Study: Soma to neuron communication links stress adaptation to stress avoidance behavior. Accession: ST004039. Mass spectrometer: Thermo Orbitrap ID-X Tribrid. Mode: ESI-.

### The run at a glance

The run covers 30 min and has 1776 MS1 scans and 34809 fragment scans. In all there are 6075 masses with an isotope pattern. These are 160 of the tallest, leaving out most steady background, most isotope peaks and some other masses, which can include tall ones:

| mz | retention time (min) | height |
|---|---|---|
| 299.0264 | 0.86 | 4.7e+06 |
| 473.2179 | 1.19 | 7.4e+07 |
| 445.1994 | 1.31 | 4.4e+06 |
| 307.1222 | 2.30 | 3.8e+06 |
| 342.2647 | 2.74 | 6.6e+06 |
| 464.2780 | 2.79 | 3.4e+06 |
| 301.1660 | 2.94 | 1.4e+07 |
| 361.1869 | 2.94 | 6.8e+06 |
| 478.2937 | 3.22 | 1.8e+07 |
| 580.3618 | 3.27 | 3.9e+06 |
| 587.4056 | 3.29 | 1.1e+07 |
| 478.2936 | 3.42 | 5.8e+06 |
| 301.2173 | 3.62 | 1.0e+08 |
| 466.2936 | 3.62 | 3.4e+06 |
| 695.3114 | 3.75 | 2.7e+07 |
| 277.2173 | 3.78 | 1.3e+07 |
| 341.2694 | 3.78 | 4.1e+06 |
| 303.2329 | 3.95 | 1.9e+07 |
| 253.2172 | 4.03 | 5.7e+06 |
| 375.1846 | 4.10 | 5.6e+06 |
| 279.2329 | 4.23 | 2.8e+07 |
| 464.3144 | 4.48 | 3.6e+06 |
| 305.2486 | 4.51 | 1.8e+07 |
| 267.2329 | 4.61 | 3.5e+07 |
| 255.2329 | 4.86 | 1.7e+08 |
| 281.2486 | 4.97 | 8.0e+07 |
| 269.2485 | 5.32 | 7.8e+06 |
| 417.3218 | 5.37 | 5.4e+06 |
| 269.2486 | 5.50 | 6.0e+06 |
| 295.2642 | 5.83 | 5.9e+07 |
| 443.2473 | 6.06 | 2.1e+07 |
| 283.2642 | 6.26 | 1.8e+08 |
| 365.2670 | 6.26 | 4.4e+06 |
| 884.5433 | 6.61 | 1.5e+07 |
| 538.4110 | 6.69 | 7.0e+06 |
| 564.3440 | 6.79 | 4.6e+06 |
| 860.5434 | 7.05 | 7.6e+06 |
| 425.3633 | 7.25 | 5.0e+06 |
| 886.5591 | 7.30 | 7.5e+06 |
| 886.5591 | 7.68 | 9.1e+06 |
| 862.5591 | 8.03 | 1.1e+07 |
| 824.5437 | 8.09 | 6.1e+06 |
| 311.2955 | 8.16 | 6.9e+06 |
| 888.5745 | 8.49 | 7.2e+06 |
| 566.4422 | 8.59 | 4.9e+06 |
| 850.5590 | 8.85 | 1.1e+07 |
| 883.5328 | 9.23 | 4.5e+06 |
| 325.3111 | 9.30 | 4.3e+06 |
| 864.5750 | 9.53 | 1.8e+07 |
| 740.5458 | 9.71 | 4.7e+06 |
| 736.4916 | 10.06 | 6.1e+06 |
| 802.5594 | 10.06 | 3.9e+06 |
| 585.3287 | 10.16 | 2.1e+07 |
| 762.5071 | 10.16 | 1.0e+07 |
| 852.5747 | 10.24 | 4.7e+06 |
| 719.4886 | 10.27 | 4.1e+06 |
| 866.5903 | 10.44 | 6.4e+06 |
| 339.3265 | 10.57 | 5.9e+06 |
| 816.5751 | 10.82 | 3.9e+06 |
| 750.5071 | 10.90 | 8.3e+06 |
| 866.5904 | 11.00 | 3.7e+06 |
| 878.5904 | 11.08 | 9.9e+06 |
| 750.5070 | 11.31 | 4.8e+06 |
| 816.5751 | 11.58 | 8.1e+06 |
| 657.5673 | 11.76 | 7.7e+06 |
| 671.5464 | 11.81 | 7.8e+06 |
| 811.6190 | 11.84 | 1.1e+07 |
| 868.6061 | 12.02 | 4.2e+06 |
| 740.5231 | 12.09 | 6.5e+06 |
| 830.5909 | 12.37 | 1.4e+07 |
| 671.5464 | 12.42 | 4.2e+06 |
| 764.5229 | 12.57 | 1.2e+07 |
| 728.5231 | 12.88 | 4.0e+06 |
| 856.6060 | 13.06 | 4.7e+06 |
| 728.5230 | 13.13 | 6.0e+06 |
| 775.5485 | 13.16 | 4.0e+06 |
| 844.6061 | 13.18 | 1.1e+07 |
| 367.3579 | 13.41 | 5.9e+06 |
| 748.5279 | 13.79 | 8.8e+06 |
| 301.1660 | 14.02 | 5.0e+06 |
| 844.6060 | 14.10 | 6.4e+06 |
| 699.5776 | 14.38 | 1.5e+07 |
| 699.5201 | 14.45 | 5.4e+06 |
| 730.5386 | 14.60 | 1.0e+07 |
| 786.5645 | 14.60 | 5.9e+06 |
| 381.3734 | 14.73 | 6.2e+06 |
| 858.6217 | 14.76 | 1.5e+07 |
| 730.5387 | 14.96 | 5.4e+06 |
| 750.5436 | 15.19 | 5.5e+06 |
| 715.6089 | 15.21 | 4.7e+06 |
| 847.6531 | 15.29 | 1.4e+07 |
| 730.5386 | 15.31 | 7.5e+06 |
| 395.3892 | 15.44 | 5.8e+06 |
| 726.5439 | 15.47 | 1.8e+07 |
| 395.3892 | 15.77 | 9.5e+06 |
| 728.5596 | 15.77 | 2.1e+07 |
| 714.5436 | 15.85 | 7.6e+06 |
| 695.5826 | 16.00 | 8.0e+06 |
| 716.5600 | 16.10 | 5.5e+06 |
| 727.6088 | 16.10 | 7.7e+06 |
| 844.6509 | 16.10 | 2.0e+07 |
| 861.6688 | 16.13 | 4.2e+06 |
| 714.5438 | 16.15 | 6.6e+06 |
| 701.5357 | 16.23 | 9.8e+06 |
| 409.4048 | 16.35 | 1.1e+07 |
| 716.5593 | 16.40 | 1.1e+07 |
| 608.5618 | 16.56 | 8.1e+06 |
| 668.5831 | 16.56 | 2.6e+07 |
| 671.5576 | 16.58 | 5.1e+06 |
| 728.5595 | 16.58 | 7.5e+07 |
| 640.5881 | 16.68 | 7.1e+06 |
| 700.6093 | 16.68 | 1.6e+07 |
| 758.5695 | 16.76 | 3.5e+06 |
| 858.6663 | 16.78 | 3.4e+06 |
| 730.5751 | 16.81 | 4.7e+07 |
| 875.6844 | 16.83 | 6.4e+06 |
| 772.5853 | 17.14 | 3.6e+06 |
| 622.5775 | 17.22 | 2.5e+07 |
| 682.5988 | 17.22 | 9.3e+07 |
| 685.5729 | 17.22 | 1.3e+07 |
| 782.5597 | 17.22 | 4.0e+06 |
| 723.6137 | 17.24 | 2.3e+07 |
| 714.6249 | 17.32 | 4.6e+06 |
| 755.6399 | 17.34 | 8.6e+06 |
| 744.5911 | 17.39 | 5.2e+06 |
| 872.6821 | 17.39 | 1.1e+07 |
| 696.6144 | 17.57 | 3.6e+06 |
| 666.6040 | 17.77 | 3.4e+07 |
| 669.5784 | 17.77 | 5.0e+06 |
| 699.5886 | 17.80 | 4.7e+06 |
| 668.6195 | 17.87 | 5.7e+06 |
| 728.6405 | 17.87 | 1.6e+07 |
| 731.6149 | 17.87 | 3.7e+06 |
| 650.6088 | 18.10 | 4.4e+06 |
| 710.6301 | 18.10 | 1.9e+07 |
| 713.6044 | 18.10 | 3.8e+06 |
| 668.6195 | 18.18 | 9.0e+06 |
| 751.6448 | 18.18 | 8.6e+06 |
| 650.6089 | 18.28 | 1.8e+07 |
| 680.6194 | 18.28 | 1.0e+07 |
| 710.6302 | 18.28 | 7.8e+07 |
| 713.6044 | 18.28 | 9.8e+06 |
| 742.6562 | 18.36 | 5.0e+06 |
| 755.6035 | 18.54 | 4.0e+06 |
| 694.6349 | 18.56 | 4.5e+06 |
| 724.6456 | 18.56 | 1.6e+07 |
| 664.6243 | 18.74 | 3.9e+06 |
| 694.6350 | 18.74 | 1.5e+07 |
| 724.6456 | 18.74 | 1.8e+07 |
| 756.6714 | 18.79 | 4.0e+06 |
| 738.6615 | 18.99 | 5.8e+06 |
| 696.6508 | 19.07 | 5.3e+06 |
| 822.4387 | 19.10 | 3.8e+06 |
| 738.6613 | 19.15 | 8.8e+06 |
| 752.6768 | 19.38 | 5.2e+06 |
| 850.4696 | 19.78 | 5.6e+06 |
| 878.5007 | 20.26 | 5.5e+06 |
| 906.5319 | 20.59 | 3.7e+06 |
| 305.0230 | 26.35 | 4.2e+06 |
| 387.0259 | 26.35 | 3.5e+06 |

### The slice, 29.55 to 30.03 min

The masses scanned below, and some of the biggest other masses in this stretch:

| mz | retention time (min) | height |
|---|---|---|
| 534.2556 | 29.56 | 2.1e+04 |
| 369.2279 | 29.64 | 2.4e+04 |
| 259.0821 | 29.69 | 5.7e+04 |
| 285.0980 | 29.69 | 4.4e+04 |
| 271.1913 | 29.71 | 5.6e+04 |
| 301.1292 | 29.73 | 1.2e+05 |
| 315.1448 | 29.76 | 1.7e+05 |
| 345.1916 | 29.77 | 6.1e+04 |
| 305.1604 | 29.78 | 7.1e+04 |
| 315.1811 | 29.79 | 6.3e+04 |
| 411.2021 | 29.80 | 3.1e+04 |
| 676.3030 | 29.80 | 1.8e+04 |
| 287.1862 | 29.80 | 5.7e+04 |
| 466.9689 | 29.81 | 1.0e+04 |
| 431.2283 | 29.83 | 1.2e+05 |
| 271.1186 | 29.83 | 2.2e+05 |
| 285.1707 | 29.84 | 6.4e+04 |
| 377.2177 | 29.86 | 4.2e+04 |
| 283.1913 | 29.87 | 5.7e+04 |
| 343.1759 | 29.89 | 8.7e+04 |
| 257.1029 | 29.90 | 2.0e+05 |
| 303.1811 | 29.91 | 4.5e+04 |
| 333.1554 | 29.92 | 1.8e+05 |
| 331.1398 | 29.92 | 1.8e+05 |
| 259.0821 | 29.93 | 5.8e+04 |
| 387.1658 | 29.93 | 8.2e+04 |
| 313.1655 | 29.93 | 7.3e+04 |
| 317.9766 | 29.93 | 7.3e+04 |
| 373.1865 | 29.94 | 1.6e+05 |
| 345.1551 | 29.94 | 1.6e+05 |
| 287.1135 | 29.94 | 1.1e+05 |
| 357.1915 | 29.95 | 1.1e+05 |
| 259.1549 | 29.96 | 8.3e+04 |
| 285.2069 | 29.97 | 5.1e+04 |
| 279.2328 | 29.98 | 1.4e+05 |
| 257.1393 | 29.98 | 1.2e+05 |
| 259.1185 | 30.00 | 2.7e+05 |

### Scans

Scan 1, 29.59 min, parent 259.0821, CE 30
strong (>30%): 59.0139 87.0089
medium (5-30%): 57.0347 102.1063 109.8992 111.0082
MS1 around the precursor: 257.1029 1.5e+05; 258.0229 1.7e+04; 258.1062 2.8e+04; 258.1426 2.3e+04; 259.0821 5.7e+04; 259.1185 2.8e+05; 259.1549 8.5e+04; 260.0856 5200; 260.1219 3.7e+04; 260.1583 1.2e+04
Ion formula C11H15O7-; adduct and structure open. (p = 0.99).
Peaks:
- 57.0347 = C3H5O-
- 59.0139 = C2H3O2-
- 87.0089 = C3H3O3-
- 111.0082 = C5H3O3-

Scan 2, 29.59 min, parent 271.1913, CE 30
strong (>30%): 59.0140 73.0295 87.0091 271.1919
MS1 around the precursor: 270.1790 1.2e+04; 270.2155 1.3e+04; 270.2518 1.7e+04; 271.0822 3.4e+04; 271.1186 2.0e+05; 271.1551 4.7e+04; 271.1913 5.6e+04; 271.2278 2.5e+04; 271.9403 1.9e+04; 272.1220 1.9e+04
Ion formula C15H27O4-; adduct and structure open. (p = 0.99).
Peaks:
- 59.0140 = C2H3O2-
- 73.0295 = C3H5O2-
- 87.0091 = C3H3O3-
- 271.1919 = precursor

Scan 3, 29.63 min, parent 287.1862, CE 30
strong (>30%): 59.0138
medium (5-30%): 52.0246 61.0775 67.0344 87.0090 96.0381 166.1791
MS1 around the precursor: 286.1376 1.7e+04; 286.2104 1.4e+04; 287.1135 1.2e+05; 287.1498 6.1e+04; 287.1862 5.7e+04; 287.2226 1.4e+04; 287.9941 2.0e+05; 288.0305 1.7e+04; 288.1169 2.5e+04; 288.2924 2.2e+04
Ion formula C15H27O5-; adduct and structure open. (p = 0.97).
Peaks:
- 59.0138 = C2H3O2-
- 87.0090 = C3H3O3-

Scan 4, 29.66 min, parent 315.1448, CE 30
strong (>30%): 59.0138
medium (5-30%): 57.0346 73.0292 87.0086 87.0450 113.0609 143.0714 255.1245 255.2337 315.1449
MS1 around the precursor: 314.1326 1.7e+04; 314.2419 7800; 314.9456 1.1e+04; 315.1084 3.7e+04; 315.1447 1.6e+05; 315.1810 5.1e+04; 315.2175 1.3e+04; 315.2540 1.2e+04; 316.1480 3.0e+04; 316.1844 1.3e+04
Ion formula probably C15H23O7-. (p = 0.69).
Peaks:
- 57.0346 = C3H5O-
- 59.0138 = C2H3O2-
- 73.0292 = C3H5O2-
- 87.0086 = C3H3O3-
- 87.0450 = C4H7O2-
- 113.0609 = C6H9O2-
- 143.0714 = C7H11O3-
- 255.1245 = C13H19O5-
- 315.1449 = precursor

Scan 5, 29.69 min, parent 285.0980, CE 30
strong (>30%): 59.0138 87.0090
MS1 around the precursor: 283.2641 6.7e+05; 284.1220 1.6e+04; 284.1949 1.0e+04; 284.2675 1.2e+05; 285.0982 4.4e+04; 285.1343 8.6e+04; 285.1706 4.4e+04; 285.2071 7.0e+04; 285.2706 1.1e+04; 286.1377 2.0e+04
Ion formula C13H17O7-; adduct and structure open. (p = 0.92).
Peaks:
- 59.0138 = C2H3O2-
- 87.0090 = C3H3O3-

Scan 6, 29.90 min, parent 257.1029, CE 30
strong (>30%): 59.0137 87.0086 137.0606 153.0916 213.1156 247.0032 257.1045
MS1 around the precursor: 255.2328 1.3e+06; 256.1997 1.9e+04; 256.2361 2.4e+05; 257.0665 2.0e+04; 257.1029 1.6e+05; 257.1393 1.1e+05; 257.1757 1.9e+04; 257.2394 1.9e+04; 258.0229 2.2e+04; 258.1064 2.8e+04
Ion formula C12H17O6-; adduct and structure open. (p = 0.99).
Peaks:
- 59.0137 = C2H3O2-
- 87.0086 = C3H3O3-
- 137.0606 = C8H9O2-
- 153.0916 = C9H13O2-
- 257.1045 = precursor

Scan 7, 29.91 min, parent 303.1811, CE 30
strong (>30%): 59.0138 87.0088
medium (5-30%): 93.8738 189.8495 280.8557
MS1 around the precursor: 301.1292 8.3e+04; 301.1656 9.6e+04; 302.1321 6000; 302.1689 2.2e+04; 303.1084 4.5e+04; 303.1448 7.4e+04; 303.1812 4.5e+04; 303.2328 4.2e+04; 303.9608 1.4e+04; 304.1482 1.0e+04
Ion formula C15H27O6-; adduct and structure open. (p = 0.93).
Peaks:
- 59.0138 = C2H3O2-
- 87.0088 = C3H3O3-

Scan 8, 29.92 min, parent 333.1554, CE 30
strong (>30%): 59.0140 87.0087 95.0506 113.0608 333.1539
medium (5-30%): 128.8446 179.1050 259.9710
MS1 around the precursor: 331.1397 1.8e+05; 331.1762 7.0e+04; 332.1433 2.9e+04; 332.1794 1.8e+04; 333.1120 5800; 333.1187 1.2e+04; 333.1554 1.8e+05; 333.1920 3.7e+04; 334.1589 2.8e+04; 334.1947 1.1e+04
Ion formula C15H25O8-; adduct and structure open. (p = 0.95).
Peaks:
- 59.0140 = C2H3O2-
- 87.0087 = C3H3O3-
- 95.0506 = C6H7O-
- 113.0608 = C6H9O2-
- 333.1539 = precursor

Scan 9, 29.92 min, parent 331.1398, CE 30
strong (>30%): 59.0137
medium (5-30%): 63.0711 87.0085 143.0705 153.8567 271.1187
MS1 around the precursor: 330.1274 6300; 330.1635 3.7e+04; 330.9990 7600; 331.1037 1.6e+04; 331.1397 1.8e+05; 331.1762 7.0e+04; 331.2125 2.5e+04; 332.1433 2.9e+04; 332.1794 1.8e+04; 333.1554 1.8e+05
Ion formula C15H23O8-; adduct and structure open. (p = 0.99).
Peaks:
- 59.0137 = C2H3O2-
- 87.0085 = C3H3O3-
- 143.0705 = C7H11O3-
- 271.1187 = C13H19O6-

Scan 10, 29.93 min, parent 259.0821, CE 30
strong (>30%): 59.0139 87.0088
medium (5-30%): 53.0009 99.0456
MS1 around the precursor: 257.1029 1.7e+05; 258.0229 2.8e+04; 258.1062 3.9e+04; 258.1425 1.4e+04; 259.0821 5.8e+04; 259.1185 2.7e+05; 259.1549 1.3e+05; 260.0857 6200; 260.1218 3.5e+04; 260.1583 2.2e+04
Ion formula C11H15O7-; adduct and structure open. (p = 0.99).
Peaks:
- 59.0139 = C2H3O2-
- 87.0088 = C3H3O3-
- 99.0456 = C5H7O2-
Candidates for C11H16O7 [M-H]-, with the chance of each:
- CC(=O)C1(O)OC(C)C(O)(C(C)=O)C1(O)C(C)=O: 18%
- 5,5-diacetyl-2,3,4-trihydroxy-6-oxoheptanal, CC(=O)C(C(C)=O)(C(C)=O)C(O)C(O)C(O)C=O: 17%
- CC(=O)OC1C(C)OC(O)(C(C)=O)C1(O)C(C)=O: 14%
- other: 51%

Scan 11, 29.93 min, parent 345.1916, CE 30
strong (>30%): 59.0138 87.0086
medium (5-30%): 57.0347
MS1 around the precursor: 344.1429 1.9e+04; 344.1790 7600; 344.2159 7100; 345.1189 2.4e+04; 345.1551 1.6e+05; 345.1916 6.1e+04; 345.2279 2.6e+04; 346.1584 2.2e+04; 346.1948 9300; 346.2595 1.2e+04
Ion formula C17H29O7-; adduct and structure open. (p = 0.98).
Peaks:
- 57.0347 = C3H5O-
- 59.0138 = C2H3O2-
- 87.0086 = C3H3O3-

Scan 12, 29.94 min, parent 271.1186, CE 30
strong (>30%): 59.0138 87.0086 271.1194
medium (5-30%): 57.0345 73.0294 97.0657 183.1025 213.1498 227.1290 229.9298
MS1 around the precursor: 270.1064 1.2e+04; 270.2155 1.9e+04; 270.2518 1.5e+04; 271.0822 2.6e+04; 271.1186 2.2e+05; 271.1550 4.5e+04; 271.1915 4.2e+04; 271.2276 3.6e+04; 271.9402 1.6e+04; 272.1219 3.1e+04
Ion formula C13H19O6-; adduct and structure open. (p = 0.98).
Peaks:
- 57.0345 = C3H5O-
- 59.0138 = C2H3O2-
- 73.0294 = C3H5O2-
- 87.0086 = C3H3O3-
- 97.0657 = C6H9O-
- 183.1025 = C10H15O3-
- 227.1290 = C12H19O4-
- 271.1194 = precursor

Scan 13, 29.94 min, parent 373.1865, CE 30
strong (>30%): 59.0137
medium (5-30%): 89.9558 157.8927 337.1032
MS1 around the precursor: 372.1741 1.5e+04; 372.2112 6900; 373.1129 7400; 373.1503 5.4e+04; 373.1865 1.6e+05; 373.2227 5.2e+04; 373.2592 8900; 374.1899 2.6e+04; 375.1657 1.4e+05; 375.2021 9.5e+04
Ion formula C18H29O8-; adduct and structure open. (p = 0.90).
Peaks:
- 59.0137 = C2H3O2-

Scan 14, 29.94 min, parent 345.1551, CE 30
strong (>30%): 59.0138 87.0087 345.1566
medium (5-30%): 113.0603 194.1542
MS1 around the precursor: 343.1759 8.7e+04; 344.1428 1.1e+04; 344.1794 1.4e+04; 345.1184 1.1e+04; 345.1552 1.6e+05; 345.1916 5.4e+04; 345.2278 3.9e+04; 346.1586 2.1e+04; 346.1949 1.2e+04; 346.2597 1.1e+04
Ion formula C16H25O8-; adduct and structure open. (p = 0.91).
Peaks:
- 59.0138 = C2H3O2-
- 87.0087 = C3H3O3-
- 113.0603 = C6H9O2-
- 345.1566 = precursor

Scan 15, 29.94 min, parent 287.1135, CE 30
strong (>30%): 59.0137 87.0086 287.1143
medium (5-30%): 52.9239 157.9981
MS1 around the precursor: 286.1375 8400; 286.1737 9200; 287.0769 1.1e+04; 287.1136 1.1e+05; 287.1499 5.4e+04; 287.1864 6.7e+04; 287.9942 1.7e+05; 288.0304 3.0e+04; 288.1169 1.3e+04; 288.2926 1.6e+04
Ion formula C13H19O7-; adduct and structure open. (p = 0.94).
Peaks:
- 59.0137 = C2H3O2-
- 87.0086 = C3H3O3-
- 287.1143 = precursor

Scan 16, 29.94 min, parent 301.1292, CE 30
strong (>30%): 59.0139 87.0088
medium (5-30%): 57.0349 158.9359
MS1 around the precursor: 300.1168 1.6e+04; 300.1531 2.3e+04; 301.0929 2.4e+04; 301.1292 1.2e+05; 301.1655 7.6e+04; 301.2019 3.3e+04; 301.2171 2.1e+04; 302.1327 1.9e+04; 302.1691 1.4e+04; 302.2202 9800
Ion formula C14H21O7-; adduct and structure open. (p = 0.98).
Peaks:
- 57.0349 = C3H5O-
- 59.0139 = C2H3O2-
- 87.0088 = C3H3O3-

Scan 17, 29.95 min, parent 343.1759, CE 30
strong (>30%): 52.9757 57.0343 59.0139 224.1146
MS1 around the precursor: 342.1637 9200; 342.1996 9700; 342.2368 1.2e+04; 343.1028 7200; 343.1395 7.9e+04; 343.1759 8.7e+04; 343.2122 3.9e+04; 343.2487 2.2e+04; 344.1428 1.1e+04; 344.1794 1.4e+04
Ion formula C17H27O7-; adduct and structure open. (p = 0.96).
Peaks:
- 57.0343 = C3H5O-
- 59.0139 = C2H3O2-

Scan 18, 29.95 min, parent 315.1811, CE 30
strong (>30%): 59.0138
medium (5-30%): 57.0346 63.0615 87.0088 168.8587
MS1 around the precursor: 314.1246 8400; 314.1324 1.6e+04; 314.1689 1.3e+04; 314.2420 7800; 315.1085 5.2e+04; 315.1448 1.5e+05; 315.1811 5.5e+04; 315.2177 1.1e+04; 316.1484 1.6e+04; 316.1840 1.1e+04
Ion formula C16H27O6-; adduct and structure open. (p = 0.99).
Peaks:
- 57.0346 = C3H5O-
- 59.0138 = C2H3O2-
- 87.0088 = C3H3O3-

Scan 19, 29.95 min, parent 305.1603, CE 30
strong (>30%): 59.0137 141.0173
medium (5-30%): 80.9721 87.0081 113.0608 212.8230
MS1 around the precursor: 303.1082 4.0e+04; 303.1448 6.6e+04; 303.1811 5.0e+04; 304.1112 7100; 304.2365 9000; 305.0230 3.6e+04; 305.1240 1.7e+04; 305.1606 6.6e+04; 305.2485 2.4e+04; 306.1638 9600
Ion formula C14H25O7-; adduct and structure open. This ion alone may not settle the call. (p = 0.97).
Peaks:
- 59.0137 = C2H3O2-
- 87.0081 = C3H3O3-
- 113.0608 = C6H9O2-

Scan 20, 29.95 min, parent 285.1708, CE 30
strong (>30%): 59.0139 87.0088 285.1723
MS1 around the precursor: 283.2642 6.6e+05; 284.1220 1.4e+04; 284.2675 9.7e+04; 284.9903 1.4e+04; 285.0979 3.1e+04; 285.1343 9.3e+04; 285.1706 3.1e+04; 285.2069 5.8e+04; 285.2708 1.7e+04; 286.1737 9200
Ion formula C15H25O5-; adduct and structure open. (p = 0.93).
Peaks:
- 59.0139 = C2H3O2-
- 87.0088 = C3H3O3-
- 285.1723 = precursor

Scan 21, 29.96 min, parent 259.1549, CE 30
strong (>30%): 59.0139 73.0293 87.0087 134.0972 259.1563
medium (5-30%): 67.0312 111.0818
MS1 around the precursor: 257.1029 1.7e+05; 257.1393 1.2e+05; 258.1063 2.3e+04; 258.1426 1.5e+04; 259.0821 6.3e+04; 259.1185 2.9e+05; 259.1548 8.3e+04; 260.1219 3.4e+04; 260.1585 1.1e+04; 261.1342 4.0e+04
Ion formula C13H23O5-; adduct and structure open. (p = 0.99).
Peaks:
- 59.0139 = C2H3O2-
- 73.0293 = C3H5O2-
- 87.0087 = C3H3O3-
- 111.0818 = C7H11O-
- 259.1563 = precursor

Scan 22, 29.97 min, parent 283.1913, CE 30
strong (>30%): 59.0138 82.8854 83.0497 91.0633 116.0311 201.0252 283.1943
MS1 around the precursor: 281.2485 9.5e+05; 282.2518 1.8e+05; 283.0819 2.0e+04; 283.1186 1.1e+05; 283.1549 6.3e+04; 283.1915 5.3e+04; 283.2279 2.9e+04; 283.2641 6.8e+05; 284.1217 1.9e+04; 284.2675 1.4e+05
Ion formula probably C16H27O4-. This scan alone may not settle the call. The spectrum may be mixed.

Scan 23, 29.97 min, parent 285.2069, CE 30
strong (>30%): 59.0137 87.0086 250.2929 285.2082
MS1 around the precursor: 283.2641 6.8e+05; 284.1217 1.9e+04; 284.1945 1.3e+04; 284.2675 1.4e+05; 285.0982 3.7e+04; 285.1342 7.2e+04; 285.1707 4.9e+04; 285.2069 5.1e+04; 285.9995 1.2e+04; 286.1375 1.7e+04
Ion formula C16H29O4-; adduct and structure open. (p = 0.99).
Peaks:
- 59.0137 = C2H3O2-
- 87.0086 = C3H3O3-
- 285.2082 = precursor

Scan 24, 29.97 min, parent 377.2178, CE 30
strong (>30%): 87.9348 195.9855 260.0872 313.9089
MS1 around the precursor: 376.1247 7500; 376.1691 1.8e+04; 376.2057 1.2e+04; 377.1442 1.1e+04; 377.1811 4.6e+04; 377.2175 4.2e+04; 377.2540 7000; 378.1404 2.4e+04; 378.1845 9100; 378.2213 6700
Ion formula probably C18H33O8-. This scan alone may not settle the call. Much of the strong signal is not assigned to this ion. The spectrum may be mixed.

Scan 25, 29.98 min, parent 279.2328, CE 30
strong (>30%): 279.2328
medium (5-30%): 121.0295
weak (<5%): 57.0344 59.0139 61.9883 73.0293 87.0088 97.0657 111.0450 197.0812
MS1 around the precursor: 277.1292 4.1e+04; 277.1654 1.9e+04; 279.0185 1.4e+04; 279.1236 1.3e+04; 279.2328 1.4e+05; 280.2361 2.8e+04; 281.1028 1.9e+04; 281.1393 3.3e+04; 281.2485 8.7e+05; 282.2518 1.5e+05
Ion formula C18H31O2-; adduct and structure open.

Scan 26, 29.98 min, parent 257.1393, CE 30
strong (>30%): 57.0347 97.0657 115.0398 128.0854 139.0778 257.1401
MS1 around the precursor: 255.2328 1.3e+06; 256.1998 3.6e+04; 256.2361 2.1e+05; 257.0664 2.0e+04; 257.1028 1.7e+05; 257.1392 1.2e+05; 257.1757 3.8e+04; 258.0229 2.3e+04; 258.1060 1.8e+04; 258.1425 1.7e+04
Ion formula probably C13H21O5-. (p = 0.83) The spectrum may be mixed.
Peaks:
- 57.0347 = C3H5O-
- 97.0657 = C6H9O-
- 115.0398 = C5H7O3-
- 257.1401 = precursor
Candidates for C13H22O5 [M-H]-, with the chance of each:
- 3-acetyl-3-butan-2-yloxycarbonylhexanoic acid, CCCC(CC(=O)O)(C(C)=O)C(=O)OC(C)CC: 6%
- CC(O)C=CC1(O)C2(C)CC(O)C(O)C1(C)CO2 (in silico): 5%
- other: 89%

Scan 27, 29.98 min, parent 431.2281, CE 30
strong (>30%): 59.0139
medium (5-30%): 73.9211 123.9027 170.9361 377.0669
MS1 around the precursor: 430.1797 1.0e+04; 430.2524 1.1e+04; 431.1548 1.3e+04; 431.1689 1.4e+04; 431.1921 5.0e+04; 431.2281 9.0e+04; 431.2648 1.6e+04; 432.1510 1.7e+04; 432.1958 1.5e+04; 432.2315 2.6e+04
Ion formula C21H35O9-; adduct and structure open. This scan alone may not settle the call. Much of the strong signal is not assigned to this ion. The spectrum may be mixed.

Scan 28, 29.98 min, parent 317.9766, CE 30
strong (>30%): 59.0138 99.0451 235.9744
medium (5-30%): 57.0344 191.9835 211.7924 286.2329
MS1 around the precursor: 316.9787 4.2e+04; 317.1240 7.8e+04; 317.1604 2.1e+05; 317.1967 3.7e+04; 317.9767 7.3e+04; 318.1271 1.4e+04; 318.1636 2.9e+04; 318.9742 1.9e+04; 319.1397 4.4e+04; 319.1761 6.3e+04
Formula: undetermined. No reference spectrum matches. The spectrum may be mixed.

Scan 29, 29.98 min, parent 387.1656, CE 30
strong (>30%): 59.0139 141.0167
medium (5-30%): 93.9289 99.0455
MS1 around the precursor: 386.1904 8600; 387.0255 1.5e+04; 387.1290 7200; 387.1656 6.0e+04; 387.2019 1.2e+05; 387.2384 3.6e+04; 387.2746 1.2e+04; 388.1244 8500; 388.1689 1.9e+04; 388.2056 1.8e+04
Ion formula probably C18H27O9-. (p = 0.87) The spectrum may be mixed.
Peaks:
- 59.0139 = C2H3O2-
- 99.0455 = C5H7O2-

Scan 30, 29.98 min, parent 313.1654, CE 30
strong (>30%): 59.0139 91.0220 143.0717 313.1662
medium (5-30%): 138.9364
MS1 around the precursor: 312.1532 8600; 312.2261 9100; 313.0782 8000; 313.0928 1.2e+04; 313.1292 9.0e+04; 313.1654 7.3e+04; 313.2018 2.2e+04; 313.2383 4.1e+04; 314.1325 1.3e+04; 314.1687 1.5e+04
Ion formula probably C16H25O6-. (p = 0.54) The spectrum may be mixed.
Peaks:
- 59.0139 = C2H3O2-
- 143.0717 = C7H11O3-
- 313.1662 = precursor

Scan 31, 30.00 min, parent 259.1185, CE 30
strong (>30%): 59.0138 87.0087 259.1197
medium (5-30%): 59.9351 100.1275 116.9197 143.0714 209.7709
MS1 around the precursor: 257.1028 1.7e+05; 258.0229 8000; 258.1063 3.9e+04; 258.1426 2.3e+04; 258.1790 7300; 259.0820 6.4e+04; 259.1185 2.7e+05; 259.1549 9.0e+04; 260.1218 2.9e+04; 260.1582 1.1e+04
Ion formula C12H19O6-; adduct and structure open. (p = 0.99).
Peaks:
- 59.0138 = C2H3O2-
- 87.0087 = C3H3O3-
- 143.0714 = C7H11O3-
- 259.1197 = precursor

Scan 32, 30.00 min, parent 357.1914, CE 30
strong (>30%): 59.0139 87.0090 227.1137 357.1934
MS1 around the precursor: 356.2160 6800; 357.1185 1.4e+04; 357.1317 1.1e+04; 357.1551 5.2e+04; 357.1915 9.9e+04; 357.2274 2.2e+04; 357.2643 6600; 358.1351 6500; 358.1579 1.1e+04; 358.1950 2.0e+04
Ion formula C18H29O7-; adduct and structure open. (p = 0.99).
Peaks:
- 59.0139 = C2H3O2-
- 87.0090 = C3H3O3-
- 227.1137 = C8H19O7-
- 357.1934 = precursor

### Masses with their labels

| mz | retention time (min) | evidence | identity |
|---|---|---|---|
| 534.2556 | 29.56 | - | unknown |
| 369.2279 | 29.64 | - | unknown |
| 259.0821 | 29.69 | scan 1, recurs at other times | C11H15O7- (perhaps background, or a peak's tail) |
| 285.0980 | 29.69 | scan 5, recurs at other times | C13H17O7- (perhaps background, or a peak's tail) |
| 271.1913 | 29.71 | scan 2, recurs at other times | C15H27O4- (perhaps background, or a peak's tail) |
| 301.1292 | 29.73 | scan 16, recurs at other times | C14H21O7- (perhaps background, or a peak's tail) |
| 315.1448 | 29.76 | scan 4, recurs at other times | tentatively C15H23O7- (perhaps background, or a peak's tail) |
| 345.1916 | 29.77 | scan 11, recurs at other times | C17H29O7- (perhaps background, or a peak's tail) |
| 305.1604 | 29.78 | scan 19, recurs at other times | probably C14H25O7- (perhaps background, or a peak's tail) |
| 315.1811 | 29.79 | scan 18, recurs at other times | C16H27O6- (perhaps background, or a peak's tail) |
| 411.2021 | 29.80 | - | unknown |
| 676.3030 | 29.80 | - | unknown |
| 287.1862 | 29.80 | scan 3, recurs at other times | C15H27O5- (perhaps background, or a peak's tail) |
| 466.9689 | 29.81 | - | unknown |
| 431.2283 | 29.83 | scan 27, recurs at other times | probably C21H35O9- (the spectrum may be mixed) (perhaps background, or a peak's tail) |
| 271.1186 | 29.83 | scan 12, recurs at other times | C13H19O6- (perhaps background, or a peak's tail) |
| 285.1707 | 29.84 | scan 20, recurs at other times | C15H25O5- (perhaps background, or a peak's tail) |
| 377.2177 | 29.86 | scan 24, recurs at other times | tentatively C18H33O8- (the spectrum may be mixed) (perhaps background, or a peak's tail) |
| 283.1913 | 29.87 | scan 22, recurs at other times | tentatively C16H27O4- (the spectrum may be mixed) (perhaps background, or a peak's tail) |
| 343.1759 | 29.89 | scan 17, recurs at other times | C17H27O7- (perhaps background, or a peak's tail) |
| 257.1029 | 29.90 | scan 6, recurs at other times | C12H17O6- (perhaps background, or a peak's tail) |
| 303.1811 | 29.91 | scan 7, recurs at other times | C15H27O6- (perhaps background, or a peak's tail) |
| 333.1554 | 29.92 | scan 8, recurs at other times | C15H25O8- (perhaps background, or a peak's tail) |
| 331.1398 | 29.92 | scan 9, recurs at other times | C15H23O8- (perhaps background, or a peak's tail) |
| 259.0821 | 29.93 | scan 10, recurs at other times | C11H15O7- (perhaps background, or a peak's tail) |
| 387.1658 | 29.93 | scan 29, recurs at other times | tentatively C18H27O9- (the spectrum may be mixed) (perhaps background, or a peak's tail) |
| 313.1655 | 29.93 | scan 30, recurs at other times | tentatively C16H25O6- (the spectrum may be mixed) (perhaps background, or a peak's tail) |
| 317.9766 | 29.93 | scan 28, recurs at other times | unknown (perhaps background, or a peak's tail) |
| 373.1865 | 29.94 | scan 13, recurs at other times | C18H29O8- (perhaps background, or a peak's tail) |
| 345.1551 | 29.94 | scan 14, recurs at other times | C16H25O8- (perhaps background, or a peak's tail) |
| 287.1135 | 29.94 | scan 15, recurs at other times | C13H19O7- (perhaps background, or a peak's tail) |
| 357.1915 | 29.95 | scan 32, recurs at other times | C18H29O7- (perhaps background, or a peak's tail) |
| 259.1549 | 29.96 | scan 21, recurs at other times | C13H23O5- (perhaps background, or a peak's tail) |
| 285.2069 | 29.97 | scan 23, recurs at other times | C16H29O4- (perhaps background, or a peak's tail) |
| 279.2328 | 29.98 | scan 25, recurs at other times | probably C18H31O2- (perhaps background, or a peak's tail) |
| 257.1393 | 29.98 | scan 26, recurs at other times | tentatively C13H21O5- (the spectrum may be mixed) (perhaps background, or a peak's tail) |
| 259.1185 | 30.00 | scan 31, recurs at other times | C12H19O6- (perhaps background, or a peak's tail) |